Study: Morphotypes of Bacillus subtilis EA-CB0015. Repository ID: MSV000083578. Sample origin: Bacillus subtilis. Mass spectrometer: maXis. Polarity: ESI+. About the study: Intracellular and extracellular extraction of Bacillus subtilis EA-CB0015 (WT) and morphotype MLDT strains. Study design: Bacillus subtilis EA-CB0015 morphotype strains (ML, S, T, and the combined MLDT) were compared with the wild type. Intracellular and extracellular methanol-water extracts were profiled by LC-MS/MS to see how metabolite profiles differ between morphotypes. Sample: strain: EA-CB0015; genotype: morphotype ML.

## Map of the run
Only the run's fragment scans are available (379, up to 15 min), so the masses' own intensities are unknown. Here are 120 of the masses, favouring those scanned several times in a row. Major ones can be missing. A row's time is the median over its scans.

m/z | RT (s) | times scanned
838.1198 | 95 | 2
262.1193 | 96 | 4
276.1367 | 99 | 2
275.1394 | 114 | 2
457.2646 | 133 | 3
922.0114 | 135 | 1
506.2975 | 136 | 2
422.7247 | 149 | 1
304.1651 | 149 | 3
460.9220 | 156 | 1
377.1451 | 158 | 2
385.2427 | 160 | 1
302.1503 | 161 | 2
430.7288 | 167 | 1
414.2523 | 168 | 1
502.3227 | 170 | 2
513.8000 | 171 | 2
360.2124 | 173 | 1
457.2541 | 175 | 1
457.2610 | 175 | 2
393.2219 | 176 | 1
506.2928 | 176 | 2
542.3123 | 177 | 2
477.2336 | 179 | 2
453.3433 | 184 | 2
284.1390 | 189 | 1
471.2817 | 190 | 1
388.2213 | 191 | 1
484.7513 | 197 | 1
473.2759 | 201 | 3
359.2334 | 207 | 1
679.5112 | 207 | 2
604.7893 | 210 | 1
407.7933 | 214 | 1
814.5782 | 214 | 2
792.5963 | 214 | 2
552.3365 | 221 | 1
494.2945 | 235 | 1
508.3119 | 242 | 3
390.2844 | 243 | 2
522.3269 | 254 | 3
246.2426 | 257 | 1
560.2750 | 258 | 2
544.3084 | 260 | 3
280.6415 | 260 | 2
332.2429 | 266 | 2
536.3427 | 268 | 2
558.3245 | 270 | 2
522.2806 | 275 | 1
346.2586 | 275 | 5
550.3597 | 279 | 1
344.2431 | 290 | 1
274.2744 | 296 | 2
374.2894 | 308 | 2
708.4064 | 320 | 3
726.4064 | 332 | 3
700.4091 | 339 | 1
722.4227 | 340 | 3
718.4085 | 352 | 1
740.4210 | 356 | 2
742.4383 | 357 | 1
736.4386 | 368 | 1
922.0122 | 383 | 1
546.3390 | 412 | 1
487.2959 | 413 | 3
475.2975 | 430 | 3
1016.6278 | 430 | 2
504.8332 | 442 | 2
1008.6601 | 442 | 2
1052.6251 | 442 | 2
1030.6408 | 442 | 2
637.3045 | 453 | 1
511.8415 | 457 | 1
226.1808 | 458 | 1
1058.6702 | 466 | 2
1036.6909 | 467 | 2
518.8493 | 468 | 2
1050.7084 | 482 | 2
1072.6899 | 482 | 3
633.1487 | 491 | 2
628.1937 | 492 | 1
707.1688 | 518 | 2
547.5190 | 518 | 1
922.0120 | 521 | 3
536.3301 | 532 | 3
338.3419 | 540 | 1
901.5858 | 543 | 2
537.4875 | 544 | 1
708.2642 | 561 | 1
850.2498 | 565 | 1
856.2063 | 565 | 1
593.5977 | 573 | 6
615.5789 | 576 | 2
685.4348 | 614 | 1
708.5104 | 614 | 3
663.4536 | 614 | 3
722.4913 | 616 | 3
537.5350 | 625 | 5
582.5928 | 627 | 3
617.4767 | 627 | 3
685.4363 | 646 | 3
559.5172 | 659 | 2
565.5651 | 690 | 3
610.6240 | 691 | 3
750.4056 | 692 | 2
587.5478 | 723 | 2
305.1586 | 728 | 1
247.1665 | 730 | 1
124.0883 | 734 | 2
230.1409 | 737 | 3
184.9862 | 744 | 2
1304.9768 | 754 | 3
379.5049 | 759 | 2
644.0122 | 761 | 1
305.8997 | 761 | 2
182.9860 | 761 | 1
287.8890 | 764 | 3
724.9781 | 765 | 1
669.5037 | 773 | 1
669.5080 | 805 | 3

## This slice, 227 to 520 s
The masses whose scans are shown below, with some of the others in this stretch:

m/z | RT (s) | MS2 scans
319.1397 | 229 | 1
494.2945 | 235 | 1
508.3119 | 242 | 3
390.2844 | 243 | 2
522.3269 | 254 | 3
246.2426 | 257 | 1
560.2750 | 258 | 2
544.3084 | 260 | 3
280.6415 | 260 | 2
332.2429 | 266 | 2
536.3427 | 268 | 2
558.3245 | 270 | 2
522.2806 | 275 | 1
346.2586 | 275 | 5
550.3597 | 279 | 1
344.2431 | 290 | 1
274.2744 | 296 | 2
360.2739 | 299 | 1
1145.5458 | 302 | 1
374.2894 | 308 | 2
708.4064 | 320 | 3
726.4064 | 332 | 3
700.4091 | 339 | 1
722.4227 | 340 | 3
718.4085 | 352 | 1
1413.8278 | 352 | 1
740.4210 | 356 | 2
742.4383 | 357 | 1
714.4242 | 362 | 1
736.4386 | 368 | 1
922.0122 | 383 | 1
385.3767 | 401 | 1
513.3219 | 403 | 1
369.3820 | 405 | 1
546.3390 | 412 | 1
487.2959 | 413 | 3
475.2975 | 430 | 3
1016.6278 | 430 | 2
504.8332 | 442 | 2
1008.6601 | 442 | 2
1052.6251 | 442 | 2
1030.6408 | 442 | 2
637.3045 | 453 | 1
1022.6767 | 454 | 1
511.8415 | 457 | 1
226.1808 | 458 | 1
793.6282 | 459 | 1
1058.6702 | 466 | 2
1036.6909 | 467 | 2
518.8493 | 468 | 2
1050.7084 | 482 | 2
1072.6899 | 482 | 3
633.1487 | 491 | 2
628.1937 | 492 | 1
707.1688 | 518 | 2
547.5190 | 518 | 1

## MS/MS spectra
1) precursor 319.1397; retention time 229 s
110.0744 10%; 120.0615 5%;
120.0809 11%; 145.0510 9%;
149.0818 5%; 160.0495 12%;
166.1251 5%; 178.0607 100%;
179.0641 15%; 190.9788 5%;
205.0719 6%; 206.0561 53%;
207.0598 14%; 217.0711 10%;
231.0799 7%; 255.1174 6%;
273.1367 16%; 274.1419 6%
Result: C15H19N4O4+; most likely C15H18N4O4 as [M+H]+. No structure assigned. A better scan would help confirm this. Confidence 0.92.
Peak assignments:
- m/z 120.0809 C8H10N+
- m/z 160.0495 C8H6N3O+
- m/z 178.0607 C8H8N3O2+
- m/z 205.0719 C9H9N4O2+
- m/z 206.0561 C9H8N3O3+
- m/z 217.0711 C10H9N4O2+
- m/z 273.1367 C14H17N4O2+

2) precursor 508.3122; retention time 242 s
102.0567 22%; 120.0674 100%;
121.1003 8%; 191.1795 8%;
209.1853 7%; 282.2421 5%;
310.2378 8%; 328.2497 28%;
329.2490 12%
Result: C24H46NO10+; most likely C24H45NO10 as [M+H]+. No structure assigned. Much of the strong signal is not assigned to this ion.

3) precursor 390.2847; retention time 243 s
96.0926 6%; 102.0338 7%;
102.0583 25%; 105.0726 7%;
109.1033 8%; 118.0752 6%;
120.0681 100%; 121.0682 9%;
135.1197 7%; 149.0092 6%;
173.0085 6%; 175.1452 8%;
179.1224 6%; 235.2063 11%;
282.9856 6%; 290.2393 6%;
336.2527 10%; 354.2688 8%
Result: Composition C20H40NO6+; not identified further. A better scan would help confirm this. Much of the strong signal is not assigned to this ion.

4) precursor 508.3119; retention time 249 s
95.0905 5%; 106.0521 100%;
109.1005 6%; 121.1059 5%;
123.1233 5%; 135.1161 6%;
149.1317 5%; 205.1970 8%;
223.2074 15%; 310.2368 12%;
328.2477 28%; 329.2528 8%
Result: Best ion formula, uncertain: C24H46NO10+. A better scan would help confirm this. Much of the strong signal is not assigned to this ion.

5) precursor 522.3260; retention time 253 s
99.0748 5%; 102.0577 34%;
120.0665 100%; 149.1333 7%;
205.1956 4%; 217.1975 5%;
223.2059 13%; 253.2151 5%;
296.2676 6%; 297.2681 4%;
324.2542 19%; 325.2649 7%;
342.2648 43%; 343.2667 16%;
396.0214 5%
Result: C25H48NO10+; most likely C25H47NO10 as [M+H]+. No structure assigned. Confidence 0.80.
Peak assignments:
- m/z 120.0665 C4H10NO3+
- m/z 149.1333 C11H17+
- m/z 205.1956 C15H25+
- m/z 217.1975 C16H25+
- m/z 223.2059 C15H27O+
- m/z 253.2151 C16H29O2+
- m/z 324.2542 C19H34NO3+
- m/z 342.2648 C19H36NO4+

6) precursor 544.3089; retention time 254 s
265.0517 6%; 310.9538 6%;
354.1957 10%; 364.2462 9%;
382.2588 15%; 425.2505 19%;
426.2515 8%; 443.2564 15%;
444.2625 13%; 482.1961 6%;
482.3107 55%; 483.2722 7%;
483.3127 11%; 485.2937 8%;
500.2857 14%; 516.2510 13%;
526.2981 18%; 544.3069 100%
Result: C25H47NNaO10+; most likely C25H47NO10 as [M+Na]+. No structure assigned. Another ion of the same compound would help confirm this. Confidence 0.78.
Peak assignments:
- m/z 364.2462 C19H35NNaO4+
- m/z 425.2505 C21H38NaO7+
- m/z 444.2625 C22H38NO8+
- m/z 482.3107 C24H45NNaO7+
- m/z 526.2981 C25H45NNaO9+
- m/z 544.3069 precursor

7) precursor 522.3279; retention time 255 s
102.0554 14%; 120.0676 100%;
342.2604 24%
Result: Best ion formula, uncertain: C25H48NO10+. A better scan would help confirm this. Much of the strong signal is not assigned to this ion.

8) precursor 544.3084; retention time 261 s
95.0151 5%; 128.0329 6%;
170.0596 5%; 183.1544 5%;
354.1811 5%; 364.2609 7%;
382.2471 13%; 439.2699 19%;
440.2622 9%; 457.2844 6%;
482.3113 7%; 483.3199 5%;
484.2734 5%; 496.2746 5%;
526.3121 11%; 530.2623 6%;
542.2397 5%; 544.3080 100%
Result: C25H47NNaO10+; most likely C25H47NO10 as [M+Na]+. No structure assigned. Another ion of the same compound would help confirm this. Confidence 0.80.
Peak assignments:
- m/z 128.0329 C3H7NNaO3+
- m/z 382.2471 C17H36NO8+
- m/z 457.2844 C24H41O8+
- m/z 482.3113 C24H45NNaO7+
- m/z 544.3080 precursor

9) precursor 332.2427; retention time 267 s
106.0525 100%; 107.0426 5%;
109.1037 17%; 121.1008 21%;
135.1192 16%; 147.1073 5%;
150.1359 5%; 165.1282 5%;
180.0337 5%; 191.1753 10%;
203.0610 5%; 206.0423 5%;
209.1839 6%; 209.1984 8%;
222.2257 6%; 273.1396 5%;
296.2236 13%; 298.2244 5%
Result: C17H34NO5+; most likely C17H33NO5 as [M+H]+. No structure assigned. Much of the strong signal is not assigned to this ion.

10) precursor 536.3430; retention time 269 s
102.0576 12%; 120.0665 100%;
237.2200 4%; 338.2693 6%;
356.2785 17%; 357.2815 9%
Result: C26H50NO10+; most likely C26H49NO10 as [M+H]+. No structure assigned. Confidence 0.74.
Peak assignments:
- m/z 120.0665 C4H10NO3+
- m/z 237.2200 C16H29O+
- m/z 338.2693 C20H36NO3+
- m/z 356.2785 C20H38NO4+
- m/z 357.2815 C24H37O2+

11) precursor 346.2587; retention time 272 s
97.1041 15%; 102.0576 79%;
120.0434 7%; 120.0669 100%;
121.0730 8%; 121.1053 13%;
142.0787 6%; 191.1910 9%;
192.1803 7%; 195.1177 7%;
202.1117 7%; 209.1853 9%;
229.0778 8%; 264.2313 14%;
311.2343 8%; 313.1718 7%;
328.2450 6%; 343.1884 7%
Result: C18H36NO5+; most likely C18H35NO5 as [M+H]+. No structure assigned. Confidence 0.84.
Peak assignments:
- m/z 120.0434 C7H6NO+
- m/z 120.0669 C4H10NO3+
- m/z 264.2313 C17H30NO+

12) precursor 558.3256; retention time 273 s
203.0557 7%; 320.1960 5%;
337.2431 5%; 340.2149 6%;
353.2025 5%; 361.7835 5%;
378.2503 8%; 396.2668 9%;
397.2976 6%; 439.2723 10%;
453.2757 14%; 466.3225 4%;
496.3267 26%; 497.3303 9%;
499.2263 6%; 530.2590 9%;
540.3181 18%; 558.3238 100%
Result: Comes out with scan 10, and the two masses fit one molecule, C26H49NO10, as [M+H]+ there and [M+Na]+ here. That would make the ion C26H49NNaO10+.
Peak assignments:
- m/z 203.0557 C8H11O6+
- m/z 340.2149 C18H30NO5+
- m/z 378.2503 C18H36NO7+
- m/z 397.2976 C23H41O5+
- m/z 439.2723 C24H39O7+
- m/z 496.3267 C25H47NNaO7+
- m/z 540.3181 C26H47NNaO9+
- m/z 558.3238 precursor

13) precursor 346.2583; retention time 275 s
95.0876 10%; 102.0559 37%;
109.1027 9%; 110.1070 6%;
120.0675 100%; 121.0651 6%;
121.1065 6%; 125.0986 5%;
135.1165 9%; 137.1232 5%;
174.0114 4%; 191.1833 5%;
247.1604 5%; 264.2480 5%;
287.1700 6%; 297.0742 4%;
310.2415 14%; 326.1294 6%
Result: Composition C18H36NO5+; not identified further. A better scan would help confirm this. Much of the strong signal is not assigned to this ion.

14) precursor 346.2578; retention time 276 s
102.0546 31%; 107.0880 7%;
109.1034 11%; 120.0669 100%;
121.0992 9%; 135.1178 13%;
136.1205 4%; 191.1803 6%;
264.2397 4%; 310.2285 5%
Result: C18H36NO5+; most likely C18H35NO5 as [M+H]+. No structure assigned. A better scan would help confirm this. Confidence 0.76.
Peak assignments:
- m/z 102.0546 C4H8NO2+
- m/z 120.0669 C4H10NO3+
- m/z 135.1178 C10H15+

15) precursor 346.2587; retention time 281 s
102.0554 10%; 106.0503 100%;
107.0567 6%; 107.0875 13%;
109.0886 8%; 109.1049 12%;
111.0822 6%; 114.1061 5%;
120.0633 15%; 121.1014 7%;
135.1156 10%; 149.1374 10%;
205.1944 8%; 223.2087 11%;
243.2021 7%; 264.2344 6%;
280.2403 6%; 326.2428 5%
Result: C18H36NO5+; most likely C18H35NO5 as [M+H]+. No structure assigned. Confidence 0.82.
Chance of each structure for C18H35NO5 [M+H]+:
- 0.13 CCCCCCCCCCCCC(O)CC(=O)NC(CO)C(=O)O (in silico)
- 0.87 not listed
Peak assignments:
- m/z 102.0554 C4H8NO2+
- m/z 106.0503 C3H8NO3+
- m/z 111.0822 C7H11O+
- m/z 121.1014 C9H13+
- m/z 205.1944 C15H25+
- m/z 264.2344 C17H30NO+

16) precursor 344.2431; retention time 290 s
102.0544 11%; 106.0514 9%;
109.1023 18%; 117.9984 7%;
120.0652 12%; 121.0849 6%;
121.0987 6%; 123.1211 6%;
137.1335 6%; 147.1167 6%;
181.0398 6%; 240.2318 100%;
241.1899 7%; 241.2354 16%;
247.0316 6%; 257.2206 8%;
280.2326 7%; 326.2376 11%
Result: Composition C18H34NO5+; not identified further. Confidence 0.94.
Peak assignments:
- m/z 102.0544 C4H8NO2+
- m/z 106.0514 C3H8NO3+
- m/z 109.1023 C8H13+
- m/z 120.0652 C4H10NO3+
- m/z 121.0849 C5H13O3+
- m/z 137.1335 C10H17+
- m/z 147.1167 C11H15+
- m/z 240.2318 C15H30NO+

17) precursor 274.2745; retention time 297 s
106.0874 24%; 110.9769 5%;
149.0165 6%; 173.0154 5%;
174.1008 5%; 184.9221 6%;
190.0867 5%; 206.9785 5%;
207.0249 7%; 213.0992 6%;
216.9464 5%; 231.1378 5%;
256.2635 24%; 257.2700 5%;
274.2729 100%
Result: C16H36NO2+; most likely C16H35NO2 as [M+H]+. No structure assigned.

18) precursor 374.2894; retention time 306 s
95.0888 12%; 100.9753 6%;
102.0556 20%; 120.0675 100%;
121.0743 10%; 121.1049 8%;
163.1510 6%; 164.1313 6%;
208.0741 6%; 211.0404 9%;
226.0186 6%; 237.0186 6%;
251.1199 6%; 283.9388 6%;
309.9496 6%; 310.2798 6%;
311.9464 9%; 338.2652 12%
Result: Composition C20H40NO5+; not identified further. Much of the strong signal is not assigned to this ion.

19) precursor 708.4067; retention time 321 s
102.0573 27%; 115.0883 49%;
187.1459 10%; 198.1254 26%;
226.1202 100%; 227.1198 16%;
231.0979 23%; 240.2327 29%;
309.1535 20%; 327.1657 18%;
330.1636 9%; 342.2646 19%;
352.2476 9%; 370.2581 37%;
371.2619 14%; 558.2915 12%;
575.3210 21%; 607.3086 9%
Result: By mass alone: 115.0883 C5H11N2O+.

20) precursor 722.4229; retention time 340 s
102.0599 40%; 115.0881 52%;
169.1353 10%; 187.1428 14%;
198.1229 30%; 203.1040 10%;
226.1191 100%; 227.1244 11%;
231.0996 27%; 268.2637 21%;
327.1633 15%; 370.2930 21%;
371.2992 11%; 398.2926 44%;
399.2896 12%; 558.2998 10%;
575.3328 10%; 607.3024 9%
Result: By mass alone: 169.1353 C9H17N2O+, 115.0881 C5H11N2O+.

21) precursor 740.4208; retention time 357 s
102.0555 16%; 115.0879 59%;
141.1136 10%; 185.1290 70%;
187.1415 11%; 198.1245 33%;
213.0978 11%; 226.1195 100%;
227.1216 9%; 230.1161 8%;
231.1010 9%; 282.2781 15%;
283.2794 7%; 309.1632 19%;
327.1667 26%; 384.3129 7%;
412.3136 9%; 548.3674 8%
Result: Best formula C41H51F2N9O2 as [M+H]+; not identified further.
Peak assignments:
- m/z 102.0555 C4H8NO2+
- m/z 115.0879 C5H11N2O+
- m/z 141.1136 C6H13N4+

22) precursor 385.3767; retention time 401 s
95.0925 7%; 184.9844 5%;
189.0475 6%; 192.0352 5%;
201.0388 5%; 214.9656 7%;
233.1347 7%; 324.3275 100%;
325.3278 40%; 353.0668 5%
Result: Best ion formula, uncertain: C23H49N2O2+. A better scan would help confirm this. Confidence 0.71.
Chance of each structure for C23H48N2O2 [M+H]+:
- 0.31 N,N-dimethyl-3-(octadecanoylamino)propan-1-amine oxide, CCCCCCCCCCCCCCCCCC(=O)NCCC[N+](C)(C)[O-]
- 0.69 not listed
Peak assignments:
- m/z 324.3275 C21H42NO+

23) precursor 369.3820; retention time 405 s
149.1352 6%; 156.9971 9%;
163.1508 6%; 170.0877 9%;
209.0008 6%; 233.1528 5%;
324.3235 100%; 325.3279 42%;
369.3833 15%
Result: Composition C23H49N2O+; not identified further. A better scan would help confirm this.

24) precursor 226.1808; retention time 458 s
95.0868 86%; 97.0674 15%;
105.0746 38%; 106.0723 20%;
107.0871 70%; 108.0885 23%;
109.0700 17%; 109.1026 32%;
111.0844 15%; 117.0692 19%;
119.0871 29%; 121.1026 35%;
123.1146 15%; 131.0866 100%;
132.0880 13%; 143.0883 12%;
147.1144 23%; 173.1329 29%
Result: Composition C13H24NO2+; not identified further. Confidence 0.99.
Peak assignments:
- m/z 95.0868 C7H11+
- m/z 107.0871 C8H11+
- m/z 109.1026 C8H13+
- m/z 117.0692 C9H9+
- m/z 119.0871 C9H11+
- m/z 121.1026 C9H13+
- m/z 131.0866 C10H11+
- m/z 173.1329 C13H17+

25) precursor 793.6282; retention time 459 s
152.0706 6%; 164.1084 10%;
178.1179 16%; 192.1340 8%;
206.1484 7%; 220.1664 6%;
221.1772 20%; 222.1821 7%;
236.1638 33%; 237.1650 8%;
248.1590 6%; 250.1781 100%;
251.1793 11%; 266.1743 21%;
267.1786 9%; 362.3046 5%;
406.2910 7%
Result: Best ion formula, uncertain: C44H86N2NaO8+. Confidence 0.50.
Peak assignments:
- m/z 152.0706 C8H10NO2+
- m/z 164.1084 C10H14NO+
- m/z 220.1664 C12H23NNaO+
- m/z 250.1781 C13H25NNaO2+
- m/z 406.2910 C22H41NNaO4+

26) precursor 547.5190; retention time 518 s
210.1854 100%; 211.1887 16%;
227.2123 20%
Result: Formula only (level 4): C35H66N2O2, [M+H]+.
Peak assignments:
- m/z 210.1854 C13H24NO+
- m/z 227.2123 C13H27N2O+

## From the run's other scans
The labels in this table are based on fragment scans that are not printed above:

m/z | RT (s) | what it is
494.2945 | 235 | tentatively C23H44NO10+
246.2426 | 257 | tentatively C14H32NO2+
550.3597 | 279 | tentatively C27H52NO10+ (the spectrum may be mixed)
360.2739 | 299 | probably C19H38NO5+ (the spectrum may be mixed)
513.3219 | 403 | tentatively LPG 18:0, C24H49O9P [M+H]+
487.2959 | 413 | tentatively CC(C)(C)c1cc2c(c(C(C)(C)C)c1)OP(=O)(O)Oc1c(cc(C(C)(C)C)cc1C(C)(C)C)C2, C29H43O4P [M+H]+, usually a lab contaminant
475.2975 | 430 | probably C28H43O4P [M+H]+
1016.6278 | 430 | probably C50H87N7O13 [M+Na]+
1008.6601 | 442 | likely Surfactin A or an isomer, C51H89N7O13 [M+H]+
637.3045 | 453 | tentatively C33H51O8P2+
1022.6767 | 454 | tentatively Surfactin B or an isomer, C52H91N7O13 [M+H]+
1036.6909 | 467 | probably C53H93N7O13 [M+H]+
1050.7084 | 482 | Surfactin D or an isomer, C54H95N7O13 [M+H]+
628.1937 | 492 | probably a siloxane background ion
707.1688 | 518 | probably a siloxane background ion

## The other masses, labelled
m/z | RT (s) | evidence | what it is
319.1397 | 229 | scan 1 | probably C15H18N4O4 [M+H]+
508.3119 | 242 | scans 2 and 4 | probably C24H45NO10 [M+H]+ (the spectrum may be mixed)
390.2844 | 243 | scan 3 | probably C20H40NO6+ (the spectrum may be mixed)
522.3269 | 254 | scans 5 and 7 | probably C25H47NO10 [M+H]+
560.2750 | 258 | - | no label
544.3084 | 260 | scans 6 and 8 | probably C25H47NO10 [M+Na]+
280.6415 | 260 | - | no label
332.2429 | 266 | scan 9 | probably C17H33NO5 [M+H]+ (the spectrum may be mixed)
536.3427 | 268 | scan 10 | probably C26H49NO10 [M+H]+
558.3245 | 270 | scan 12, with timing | probably [M+Na]+ of the molecule that gives 536.3427 (C26H49NO10)
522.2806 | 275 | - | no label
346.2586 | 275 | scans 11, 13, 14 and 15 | probably C18H35NO5 [M+H]+
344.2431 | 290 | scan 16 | C18H34NO5+
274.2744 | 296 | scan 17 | probably C16H35NO2 [M+H]+
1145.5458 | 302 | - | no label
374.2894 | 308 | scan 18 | probably C20H40NO5+ (the spectrum may be mixed)
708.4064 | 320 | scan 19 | no label
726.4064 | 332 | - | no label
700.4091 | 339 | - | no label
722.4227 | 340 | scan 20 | no label
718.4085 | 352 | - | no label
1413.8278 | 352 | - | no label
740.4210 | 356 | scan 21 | probably C41H51F2N9O2 [M+H]+
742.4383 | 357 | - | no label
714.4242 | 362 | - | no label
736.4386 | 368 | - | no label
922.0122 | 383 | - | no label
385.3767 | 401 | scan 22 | tentatively C23H49N2O2+
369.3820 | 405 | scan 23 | probably C23H49N2O+
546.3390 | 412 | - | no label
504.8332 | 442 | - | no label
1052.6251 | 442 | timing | probably [M+2Na-H]+ of the molecule that gives 1008.6601 (likely Surfactin A or an isomer)
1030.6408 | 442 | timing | probably [M+Na]+ of the molecule that gives 1008.6601 (likely Surfactin A or an isomer)
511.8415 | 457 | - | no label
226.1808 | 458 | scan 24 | C13H24NO2+
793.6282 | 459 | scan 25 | tentatively C44H86N2NaO8+
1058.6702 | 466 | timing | probably [M+Na]+ of the molecule that gives 1036.6909 (C53H93N7O13)
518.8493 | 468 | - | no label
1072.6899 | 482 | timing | probably [M+Na]+ of the molecule that gives 1050.7084 (Surfactin D or an isomer)
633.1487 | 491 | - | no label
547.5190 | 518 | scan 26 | probably C35H66N2O2 [M+H]+

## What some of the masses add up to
- At 268 s, 2 masses probably come from one molecule, C26H49NO10: 536.3427 [M+H]+ and 558.3245 [M+Na]+.
- At 442 s, 3 masses probably come from one molecule, likely Surfactin A or an isomer (C51H89N7O13): 1008.6601 [M+H]+, 1030.6408 [M+Na]+ and 1052.6251 [M+2Na-H]+.
- At 467 s, 2 masses probably come from one molecule, C53H93N7O13: 1036.6909 [M+H]+ and 1058.6702 [M+Na]+.
- At 482 s, 2 masses probably come from one molecule, Surfactin D or an isomer (C54H95N7O13): 1050.7084 [M+H]+ and 1072.6899 [M+Na]+.